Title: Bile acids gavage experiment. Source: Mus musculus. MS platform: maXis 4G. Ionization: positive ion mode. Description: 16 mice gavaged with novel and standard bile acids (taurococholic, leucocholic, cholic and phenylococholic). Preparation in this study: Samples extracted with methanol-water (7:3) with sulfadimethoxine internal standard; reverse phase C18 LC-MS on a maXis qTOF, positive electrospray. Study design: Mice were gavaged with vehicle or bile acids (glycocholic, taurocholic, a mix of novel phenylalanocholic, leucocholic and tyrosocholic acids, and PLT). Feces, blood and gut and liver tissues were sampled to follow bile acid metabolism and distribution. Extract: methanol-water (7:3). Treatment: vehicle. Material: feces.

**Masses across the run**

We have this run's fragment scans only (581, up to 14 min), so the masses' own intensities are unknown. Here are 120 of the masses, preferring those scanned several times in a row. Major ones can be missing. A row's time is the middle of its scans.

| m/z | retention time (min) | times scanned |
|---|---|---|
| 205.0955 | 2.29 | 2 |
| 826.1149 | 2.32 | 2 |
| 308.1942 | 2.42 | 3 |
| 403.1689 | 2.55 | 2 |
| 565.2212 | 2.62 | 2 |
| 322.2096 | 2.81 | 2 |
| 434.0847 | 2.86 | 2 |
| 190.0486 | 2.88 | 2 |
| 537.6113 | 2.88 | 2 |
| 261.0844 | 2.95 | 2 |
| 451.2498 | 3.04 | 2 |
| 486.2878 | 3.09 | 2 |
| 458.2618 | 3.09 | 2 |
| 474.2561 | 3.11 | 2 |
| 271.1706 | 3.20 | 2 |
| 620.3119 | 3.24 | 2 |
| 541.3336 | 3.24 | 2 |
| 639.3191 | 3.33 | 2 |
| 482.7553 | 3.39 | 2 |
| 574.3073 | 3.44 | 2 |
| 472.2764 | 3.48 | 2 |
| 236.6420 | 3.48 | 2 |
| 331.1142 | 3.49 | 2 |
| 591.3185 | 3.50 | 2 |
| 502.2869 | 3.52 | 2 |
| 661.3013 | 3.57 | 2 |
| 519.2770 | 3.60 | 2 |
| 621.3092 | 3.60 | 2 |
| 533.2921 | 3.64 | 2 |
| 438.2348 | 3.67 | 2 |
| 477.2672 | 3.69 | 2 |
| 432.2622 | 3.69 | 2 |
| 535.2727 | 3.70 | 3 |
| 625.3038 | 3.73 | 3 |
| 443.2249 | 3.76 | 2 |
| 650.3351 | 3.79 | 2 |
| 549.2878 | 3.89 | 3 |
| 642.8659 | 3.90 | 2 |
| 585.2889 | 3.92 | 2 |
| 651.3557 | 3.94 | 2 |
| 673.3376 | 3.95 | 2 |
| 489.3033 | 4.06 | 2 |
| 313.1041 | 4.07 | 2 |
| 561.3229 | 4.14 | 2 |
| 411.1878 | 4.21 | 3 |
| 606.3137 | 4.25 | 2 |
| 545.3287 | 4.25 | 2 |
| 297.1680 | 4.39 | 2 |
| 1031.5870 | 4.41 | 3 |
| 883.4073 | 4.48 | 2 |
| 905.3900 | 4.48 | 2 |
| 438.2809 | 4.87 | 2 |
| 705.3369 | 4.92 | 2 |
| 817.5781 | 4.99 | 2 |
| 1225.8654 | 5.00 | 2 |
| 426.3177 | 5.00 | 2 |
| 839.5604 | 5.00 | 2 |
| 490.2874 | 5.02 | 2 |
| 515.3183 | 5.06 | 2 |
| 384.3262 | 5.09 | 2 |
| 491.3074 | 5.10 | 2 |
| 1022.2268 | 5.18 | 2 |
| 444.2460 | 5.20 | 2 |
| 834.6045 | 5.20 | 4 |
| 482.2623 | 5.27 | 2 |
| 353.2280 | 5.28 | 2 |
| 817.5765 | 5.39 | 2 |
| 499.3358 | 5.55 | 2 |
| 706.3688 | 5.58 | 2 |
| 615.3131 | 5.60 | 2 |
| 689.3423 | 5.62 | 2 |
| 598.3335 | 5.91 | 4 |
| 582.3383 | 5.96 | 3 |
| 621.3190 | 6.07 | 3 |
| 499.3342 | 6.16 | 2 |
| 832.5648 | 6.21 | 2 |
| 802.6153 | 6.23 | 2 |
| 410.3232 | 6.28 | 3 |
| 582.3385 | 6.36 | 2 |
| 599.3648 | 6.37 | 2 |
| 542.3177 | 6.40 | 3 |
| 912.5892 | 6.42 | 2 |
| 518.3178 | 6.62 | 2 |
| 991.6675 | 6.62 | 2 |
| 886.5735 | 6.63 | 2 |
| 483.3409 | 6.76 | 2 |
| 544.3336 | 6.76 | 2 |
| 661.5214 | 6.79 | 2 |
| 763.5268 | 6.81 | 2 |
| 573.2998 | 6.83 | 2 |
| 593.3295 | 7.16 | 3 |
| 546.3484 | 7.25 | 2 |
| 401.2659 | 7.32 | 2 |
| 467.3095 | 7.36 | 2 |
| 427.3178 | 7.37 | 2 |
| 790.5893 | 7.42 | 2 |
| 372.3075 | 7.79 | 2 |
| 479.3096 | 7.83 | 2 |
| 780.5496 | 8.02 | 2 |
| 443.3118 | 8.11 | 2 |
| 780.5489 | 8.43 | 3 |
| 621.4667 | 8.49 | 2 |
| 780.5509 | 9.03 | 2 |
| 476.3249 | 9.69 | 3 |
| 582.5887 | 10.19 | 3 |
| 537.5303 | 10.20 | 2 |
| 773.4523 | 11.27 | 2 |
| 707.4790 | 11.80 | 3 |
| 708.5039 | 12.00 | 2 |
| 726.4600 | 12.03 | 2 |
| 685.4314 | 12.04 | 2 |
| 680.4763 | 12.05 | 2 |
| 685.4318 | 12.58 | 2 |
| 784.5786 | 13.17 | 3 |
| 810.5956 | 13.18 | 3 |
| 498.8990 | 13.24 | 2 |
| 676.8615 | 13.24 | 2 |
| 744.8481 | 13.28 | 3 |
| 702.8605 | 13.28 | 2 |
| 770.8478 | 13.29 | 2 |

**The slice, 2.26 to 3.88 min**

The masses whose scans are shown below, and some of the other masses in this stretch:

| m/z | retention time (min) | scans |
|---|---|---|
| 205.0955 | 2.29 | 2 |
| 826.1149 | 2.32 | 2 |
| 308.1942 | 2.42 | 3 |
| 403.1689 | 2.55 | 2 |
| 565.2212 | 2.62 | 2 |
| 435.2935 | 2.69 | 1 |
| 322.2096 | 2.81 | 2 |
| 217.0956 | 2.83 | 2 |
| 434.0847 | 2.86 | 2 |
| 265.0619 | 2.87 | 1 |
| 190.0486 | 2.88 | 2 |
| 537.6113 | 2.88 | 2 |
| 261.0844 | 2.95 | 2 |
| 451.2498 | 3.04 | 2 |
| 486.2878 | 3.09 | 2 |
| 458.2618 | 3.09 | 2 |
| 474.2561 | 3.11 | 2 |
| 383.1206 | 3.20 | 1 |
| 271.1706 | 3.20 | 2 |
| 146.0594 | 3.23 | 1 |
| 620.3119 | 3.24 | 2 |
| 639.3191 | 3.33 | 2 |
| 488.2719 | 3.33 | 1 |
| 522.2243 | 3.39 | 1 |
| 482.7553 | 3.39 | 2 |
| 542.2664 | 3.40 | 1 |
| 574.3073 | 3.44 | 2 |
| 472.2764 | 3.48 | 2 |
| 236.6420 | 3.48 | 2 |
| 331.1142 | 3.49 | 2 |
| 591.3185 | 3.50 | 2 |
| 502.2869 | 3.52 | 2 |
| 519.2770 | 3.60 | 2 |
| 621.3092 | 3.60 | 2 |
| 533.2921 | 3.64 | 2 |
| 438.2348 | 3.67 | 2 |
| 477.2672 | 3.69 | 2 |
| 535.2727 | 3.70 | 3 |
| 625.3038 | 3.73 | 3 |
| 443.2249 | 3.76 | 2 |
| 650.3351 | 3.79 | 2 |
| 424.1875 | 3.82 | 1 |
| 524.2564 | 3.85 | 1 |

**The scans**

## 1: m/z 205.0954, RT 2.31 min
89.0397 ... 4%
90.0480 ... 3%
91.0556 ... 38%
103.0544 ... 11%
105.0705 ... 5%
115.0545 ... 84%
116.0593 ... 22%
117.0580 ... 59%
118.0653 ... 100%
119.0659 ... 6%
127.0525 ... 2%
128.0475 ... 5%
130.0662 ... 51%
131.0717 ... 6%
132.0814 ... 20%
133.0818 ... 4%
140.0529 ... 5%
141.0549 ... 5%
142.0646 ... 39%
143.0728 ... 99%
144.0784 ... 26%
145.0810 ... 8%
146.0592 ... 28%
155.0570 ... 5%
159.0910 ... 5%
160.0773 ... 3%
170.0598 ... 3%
C11H12N2O2, seen as [M+H]+. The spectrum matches Tryptophan, NC(Cc1c[nH]c2ccccc12)C(=O)O (MSI level 2). Belongs to Organoheterocyclic compounds / Indoles and derivatives.
Peak assignments: 89.0397 C7H5+; 91.0556 C7H7+; 103.0544 C8H7+; 105.0705 C8H9+; 115.0545 C9H7+; 118.0653 C8H8N+ from *c1c[nH]c2ccccc12; 130.0662 C9H8N+ indolylmethyl (quinolinium); 132.0814 C9H10N+ from *Cc1c[nH]c2ccccc12; 142.0646 C10H8N+; 146.0592 C9H8NO+; 159.0910 C10H11N2+ tryptophan immonium; 170.0598 C11H8NO+

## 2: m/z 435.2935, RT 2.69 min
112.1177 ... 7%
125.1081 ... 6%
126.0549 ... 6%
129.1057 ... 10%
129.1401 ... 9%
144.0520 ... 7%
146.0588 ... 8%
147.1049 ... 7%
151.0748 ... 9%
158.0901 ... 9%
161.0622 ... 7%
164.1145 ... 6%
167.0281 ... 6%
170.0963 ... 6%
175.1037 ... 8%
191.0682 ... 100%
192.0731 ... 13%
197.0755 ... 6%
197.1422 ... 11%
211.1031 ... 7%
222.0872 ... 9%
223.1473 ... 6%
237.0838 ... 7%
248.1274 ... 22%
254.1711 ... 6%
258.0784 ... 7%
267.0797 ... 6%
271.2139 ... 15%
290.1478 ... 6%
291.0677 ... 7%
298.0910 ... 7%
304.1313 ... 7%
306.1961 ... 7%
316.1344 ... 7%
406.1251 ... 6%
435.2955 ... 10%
By mass alone: 129.1401 C7H17N2+, 125.1081 C7H13N2+. Formula: undetermined. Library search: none.

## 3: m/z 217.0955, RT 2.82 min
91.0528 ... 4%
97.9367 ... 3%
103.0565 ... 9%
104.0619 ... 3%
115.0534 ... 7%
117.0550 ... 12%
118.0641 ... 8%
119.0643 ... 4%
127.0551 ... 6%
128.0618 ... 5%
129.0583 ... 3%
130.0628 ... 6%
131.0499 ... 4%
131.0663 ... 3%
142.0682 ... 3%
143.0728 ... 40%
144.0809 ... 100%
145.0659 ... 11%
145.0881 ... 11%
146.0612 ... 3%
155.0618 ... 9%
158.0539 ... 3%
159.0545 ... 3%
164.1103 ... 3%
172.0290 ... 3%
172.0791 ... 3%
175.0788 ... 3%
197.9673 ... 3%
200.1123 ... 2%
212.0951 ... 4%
Likely formula C12H12N2O2 ([M+H]+, ion C12H13N2O2+). Class: Indoles and derivatives.
Peak assignments: 115.0534 C9H7+; 118.0641 C8H8N+; 127.0551 C10H7+; 144.0809 C10H10N+; 145.0659 C10H9O+; 155.0618 C10H7N2+
Chance of each structure for C12H12N2O2 [M+H]+: N-[2-(1H-indol-3-yl)ethyl]-2-oxoacetamide, O=CC(=O)NCCc1c[nH]c2ccccc12 (43%); O=CN(C=O)CCc1c[nH]c2ccccc12 (in silico) (4%); none of these (53%)

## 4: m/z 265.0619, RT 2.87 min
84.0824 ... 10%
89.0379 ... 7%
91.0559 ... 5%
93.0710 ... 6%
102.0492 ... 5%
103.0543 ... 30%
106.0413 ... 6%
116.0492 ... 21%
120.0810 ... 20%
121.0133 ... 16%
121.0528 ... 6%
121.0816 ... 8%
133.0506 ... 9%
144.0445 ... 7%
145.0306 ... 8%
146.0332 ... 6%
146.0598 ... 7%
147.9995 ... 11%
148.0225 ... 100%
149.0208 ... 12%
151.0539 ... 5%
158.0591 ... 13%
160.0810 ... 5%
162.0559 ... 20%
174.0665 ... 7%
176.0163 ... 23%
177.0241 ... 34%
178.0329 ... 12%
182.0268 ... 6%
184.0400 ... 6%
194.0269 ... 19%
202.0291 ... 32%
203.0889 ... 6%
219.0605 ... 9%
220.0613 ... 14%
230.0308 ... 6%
By mass alone: 103.0543 C8H7+, 93.0710 C7H9+. Formula: undetermined. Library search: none.

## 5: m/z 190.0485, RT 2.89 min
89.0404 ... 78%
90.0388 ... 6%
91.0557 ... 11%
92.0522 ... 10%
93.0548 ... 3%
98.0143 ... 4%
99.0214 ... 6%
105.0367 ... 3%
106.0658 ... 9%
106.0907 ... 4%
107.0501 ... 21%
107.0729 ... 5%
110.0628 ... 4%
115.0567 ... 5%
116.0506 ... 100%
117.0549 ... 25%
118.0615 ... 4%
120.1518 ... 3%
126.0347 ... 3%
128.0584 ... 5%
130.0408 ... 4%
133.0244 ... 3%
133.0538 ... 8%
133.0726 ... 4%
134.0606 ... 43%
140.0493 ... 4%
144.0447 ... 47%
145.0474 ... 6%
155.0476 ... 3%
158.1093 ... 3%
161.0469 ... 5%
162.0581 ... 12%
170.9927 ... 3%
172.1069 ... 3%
Ion formula C10H8NO3+; adduct and structure open.
Peak assignments: 91.0557 C7H7+; 106.0658 C7H8N+; 107.0501 C7H7O+; 116.0506 C8H6N+; 134.0606 C8H8NO+; 144.0447 C9H6NO+

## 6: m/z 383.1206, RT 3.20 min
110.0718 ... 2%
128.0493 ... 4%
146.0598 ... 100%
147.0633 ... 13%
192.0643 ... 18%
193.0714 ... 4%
Ion formula C20H19N2O6+; adduct and structure open.
Peak assignments: 146.0598 C9H8NO+; 192.0643 C10H10NO3+

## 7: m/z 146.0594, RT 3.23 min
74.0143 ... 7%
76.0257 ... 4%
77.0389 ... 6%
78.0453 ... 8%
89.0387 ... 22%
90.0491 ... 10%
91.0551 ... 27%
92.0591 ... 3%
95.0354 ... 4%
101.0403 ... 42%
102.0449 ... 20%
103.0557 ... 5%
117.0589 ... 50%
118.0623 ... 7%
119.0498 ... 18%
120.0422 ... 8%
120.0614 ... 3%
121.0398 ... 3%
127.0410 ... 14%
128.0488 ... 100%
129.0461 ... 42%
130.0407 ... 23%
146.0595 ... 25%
Ion formula C9H8NO+; adduct and structure open. Class: Isoquinolines and derivatives.
Peak assignments: 77.0389 C6H5+; 89.0387 C7H5+; 91.0551 C7H7+; 103.0557 C8H7+; 119.0498 C8H7O+; 128.0488 C9H6N+; 146.0595 precursor

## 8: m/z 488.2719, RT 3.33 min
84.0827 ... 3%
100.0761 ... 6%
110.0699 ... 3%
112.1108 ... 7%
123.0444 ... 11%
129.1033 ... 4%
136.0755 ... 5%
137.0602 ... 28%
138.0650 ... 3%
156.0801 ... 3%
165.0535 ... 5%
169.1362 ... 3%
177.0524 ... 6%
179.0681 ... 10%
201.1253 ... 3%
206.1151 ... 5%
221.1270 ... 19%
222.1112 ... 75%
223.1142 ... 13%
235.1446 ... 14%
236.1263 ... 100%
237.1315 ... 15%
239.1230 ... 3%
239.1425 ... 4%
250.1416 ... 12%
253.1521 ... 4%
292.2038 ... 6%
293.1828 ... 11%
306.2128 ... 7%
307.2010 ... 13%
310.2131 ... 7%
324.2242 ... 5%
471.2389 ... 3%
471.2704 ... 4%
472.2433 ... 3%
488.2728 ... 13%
Ion formula C26H38N3O6+; adduct and structure open. Class: Phenols.
Peak assignments: 100.0761 C5H10NO+; 123.0444 C7H7O2+; 129.1033 C6H13N2O+; 136.0755 C8H10NO+; 137.0602 C8H9O2+; 221.1270 C12H17N2O2+; 222.1112 C12H16NO3+; 235.1446 C13H19N2O2+; 239.1425 C17H19O+; 307.2010 C17H27N2O3+; 310.2131 C16H28N3O3+; 488.2728 precursor

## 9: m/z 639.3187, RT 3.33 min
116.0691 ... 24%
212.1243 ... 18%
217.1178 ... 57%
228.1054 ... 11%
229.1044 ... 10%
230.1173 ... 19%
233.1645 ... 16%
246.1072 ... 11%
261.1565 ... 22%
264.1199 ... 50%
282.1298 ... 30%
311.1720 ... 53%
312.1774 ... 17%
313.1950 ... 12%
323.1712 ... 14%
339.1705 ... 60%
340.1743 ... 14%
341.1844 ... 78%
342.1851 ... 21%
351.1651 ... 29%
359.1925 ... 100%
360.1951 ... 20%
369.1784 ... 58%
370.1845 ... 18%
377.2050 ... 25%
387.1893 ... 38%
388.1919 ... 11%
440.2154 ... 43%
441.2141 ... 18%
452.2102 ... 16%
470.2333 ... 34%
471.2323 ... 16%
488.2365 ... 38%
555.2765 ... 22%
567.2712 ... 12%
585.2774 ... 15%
Likely formula C30H46N4O11 ([M+H]+, ion C30H47N4O11+).
Peak assignments: 212.1243 C6H18N3O5+; 217.1178 C9H17N2O4+; 229.1044 C6H17N2O7+; 230.1173 C14H16NO2+; 233.1645 C14H21N2O+; 246.1072 C9H16N3O5+; 261.1565 C10H21N4O4+; 264.1199 C9H18N3O6+; 339.1705 C20H23N2O3+; 440.2154 C18H34NO11+; 441.2141 C22H33O9+; 452.2102 C19H34NO11+; 470.2333 C18H36N3O11+; 555.2765 C28H43O11+; 567.2712 C26H39N4O10+; 585.2774 C26H41N4O11+
Chance of each structure for C30H46N4O11 [M+H]+: CC(C)CC(NC(=O)C(Cc1ccccc1)NCC(=O)C(O)C(O)C(O)CO)C(=O)NC(C(=O)N1CCCC1C(=O)O)C(C)O (in silico) (15%); none of these (85%)

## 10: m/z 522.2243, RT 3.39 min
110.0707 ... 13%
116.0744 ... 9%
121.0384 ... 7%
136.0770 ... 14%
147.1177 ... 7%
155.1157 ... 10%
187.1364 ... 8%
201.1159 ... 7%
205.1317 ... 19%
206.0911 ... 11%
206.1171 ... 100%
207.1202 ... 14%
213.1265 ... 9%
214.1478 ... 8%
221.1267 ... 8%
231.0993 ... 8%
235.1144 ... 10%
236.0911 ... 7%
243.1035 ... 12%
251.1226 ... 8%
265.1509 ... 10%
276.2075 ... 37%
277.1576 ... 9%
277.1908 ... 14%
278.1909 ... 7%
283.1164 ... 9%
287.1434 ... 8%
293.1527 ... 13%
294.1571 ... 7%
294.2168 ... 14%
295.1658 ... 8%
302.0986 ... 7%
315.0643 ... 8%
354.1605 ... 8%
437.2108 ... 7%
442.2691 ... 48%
Losses from the precursor: SO3 to 442.2691. By mass alone: 147.1177 C11H15+, 136.0770 C8H10NO+. Formula: undetermined. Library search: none.

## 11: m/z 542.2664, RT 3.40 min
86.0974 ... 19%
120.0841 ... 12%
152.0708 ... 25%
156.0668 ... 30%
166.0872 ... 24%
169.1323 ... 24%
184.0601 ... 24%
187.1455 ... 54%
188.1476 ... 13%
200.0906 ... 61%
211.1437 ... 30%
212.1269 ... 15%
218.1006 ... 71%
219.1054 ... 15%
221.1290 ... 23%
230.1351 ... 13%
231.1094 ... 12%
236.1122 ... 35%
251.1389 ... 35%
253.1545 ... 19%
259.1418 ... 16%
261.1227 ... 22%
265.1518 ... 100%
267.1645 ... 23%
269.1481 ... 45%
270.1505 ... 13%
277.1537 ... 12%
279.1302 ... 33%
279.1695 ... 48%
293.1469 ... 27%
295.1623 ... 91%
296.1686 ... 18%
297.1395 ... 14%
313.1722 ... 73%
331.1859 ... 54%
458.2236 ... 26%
Likely formula C25H39N3O10 ([M+H]+, ion C25H40N3O10+). Class: Carboxylic acids and derivatives.
Peak assignments: 86.0974 C5H12N+; 152.0708 C8H10NO2+; 156.0668 C7H10NO3+; 166.0872 C9H12NO2+; 184.0601 C8H10NO4+; 187.1455 C9H19N2O2+; 200.0906 C9H14NO4+; 211.1437 C11H19N2O2+; 212.1269 C11H18NO3+; 221.1290 C12H17N2O2+; 236.1122 C9H18NO6+; 251.1389 C13H19N2O3+; 253.1545 C13H21N2O3+; 261.1227 C14H17N2O3+; 269.1481 C13H21N2O4+; 277.1537 C15H21N2O3+; 279.1695 C15H23N2O3+; 297.1395 C21H17N2+; 331.1859 C15H27N2O6+
Chance of each structure for C25H39N3O10 [M+H]+: CC(C)CC(NC(=O)C(NCC(=O)C(O)C(O)C(O)CO)C(C)O)C(=O)NC(Cc1ccccc1)C(=O)O (in silico) (18%); CCC(C)C(NC(=O)C(NCC(=O)C(O)C(O)C(O)CO)C(C)O)C(=O)NC(Cc1ccccc1)C(=O)O (in silico) (3%); none of these (79%)

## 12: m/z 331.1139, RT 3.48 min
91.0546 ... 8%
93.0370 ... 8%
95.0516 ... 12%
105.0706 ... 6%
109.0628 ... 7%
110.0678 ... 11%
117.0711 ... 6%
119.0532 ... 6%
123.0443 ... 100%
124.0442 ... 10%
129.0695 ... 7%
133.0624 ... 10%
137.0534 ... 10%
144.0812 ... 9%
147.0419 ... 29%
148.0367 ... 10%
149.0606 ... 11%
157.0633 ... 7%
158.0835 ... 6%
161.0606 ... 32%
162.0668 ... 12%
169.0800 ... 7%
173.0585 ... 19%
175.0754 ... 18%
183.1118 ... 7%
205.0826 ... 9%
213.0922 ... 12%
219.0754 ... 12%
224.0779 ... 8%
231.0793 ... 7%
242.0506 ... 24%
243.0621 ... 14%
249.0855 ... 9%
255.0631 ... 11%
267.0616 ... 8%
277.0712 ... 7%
Likely formula C18H18O6 ([M+H]+, ion C18H19O6+).
Peak assignments: 91.0546 C7H7+; 105.0706 C8H9+; 117.0711 C9H9+; 123.0443 C7H7O2+; 129.0695 C10H9+; 149.0606 C9H9O2+; 161.0606 C10H9O2+; 175.0754 C11H11O2+; 213.0922 C14H13O2+; 231.0793 C17H11O+; 277.0712 C14H13O6+

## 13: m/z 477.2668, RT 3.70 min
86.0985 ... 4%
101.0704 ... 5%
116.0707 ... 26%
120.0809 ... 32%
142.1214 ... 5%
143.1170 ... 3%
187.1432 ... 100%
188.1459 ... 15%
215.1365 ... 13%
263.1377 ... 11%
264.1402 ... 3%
Likely formula C24H36N4O6 ([M+H]+, ion C24H37N4O6+). Class: Polypeptides.
Peak assignments: 101.0704 C4H9N2O+; 116.0707 C5H10NO2+; 120.0809 C8H10N+; 187.1432 C9H19N2O2+; 263.1377 C14H19N2O3+
Chance of each structure for C24H36N4O6 [M+H]+: CCC(C)C(NC(=O)C(N)C(C)O)C(=O)NC(Cc1ccccc1)C(=O)N1CCCC1C(=O)O (in silico) (13%); CC(C)CC(NC(=O)C(N)C(C)O)C(=O)NC(Cc1ccccc1)C(=O)N1CCCC1C(=O)O (in silico) (8%); none of these (79%)

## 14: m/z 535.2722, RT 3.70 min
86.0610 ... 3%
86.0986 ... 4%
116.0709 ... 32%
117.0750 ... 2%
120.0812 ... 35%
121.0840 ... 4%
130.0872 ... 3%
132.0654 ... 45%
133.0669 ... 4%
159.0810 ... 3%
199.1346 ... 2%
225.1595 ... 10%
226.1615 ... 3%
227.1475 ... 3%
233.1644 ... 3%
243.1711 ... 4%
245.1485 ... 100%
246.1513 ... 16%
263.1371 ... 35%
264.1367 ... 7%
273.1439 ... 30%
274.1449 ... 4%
Ion formula C26H39N4O8+; adduct and structure open. Class: Polypeptides.
Peak assignments: 116.0709 C5H10NO2+; 120.0812 C8H10N+; 132.0654 C5H10NO3+; 225.1595 C12H21N2O2+; 245.1485 C11H21N2O4+; 273.1439 C12H21N2O5+

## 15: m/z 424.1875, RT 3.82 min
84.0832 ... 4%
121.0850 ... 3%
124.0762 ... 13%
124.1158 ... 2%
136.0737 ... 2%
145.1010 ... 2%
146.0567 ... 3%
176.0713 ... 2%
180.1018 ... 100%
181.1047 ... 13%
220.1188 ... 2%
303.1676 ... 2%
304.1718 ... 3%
Tentative formulas, best first: C20H30N3O5S+ 0.14. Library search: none.

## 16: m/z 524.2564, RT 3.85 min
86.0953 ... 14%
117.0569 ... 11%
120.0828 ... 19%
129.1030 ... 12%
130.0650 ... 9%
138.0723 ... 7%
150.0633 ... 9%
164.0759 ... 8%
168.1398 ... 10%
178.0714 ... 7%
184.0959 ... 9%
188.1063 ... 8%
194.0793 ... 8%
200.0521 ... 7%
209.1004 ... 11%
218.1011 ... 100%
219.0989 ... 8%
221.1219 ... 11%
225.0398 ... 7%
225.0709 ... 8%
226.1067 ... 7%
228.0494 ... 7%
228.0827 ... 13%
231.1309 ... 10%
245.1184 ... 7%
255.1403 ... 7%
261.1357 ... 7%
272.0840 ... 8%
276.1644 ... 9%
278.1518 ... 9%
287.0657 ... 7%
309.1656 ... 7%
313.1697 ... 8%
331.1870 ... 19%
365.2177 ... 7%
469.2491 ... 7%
By mass alone: 168.1398 C10H18NO+, 130.0650 C9H8N+, 86.0953 C5H12N+. Formula: undetermined. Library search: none.

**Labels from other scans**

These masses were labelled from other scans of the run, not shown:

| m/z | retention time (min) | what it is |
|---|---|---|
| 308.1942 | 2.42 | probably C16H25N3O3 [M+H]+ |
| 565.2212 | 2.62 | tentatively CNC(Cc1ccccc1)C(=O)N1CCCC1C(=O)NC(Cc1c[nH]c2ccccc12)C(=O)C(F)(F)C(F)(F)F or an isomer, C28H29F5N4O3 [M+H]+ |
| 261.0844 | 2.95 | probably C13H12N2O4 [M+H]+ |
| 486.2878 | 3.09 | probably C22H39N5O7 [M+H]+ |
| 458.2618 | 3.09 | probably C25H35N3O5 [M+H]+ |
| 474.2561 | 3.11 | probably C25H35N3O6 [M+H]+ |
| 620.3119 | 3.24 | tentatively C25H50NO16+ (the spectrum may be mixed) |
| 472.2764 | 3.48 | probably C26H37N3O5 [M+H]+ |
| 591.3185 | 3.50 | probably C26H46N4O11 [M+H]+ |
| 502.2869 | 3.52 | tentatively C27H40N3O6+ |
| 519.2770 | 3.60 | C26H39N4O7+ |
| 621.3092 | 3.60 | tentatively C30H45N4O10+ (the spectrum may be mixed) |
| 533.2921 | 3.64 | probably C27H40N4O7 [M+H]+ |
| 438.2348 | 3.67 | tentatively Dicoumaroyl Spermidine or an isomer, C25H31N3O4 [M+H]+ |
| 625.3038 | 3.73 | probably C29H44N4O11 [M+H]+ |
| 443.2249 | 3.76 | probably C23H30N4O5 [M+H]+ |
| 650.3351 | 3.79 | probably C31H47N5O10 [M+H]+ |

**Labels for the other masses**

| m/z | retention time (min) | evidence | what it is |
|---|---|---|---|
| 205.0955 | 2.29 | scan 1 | putatively Tryptophan, C11H12N2O2 [M+H]+ |
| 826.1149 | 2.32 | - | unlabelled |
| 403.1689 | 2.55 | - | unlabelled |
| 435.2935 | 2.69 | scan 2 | unlabelled |
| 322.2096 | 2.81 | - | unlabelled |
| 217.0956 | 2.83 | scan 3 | probably C12H12N2O2 [M+H]+ |
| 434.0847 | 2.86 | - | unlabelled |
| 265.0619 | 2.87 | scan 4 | unlabelled |
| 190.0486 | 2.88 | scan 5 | C10H8NO3+ |
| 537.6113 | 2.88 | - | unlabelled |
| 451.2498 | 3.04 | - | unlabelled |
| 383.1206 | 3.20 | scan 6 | C20H19N2O6+ |
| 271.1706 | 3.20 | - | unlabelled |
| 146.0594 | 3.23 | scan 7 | C9H8NO+ |
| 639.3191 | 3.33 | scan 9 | probably C30H46N4O11 [M+H]+ |
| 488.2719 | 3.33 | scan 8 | C26H38N3O6+ |
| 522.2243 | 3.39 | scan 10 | unlabelled |
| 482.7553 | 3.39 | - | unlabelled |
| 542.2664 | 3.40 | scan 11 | probably C25H39N3O10 [M+H]+ |
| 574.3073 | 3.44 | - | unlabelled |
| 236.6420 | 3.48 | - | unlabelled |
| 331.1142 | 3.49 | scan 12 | probably C18H18O6 [M+H]+ |
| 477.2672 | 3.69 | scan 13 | probably C24H36N4O6 [M+H]+ |
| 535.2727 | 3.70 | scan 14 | C26H39N4O8+ |
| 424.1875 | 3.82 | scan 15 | unlabelled |
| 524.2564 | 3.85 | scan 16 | unlabelled |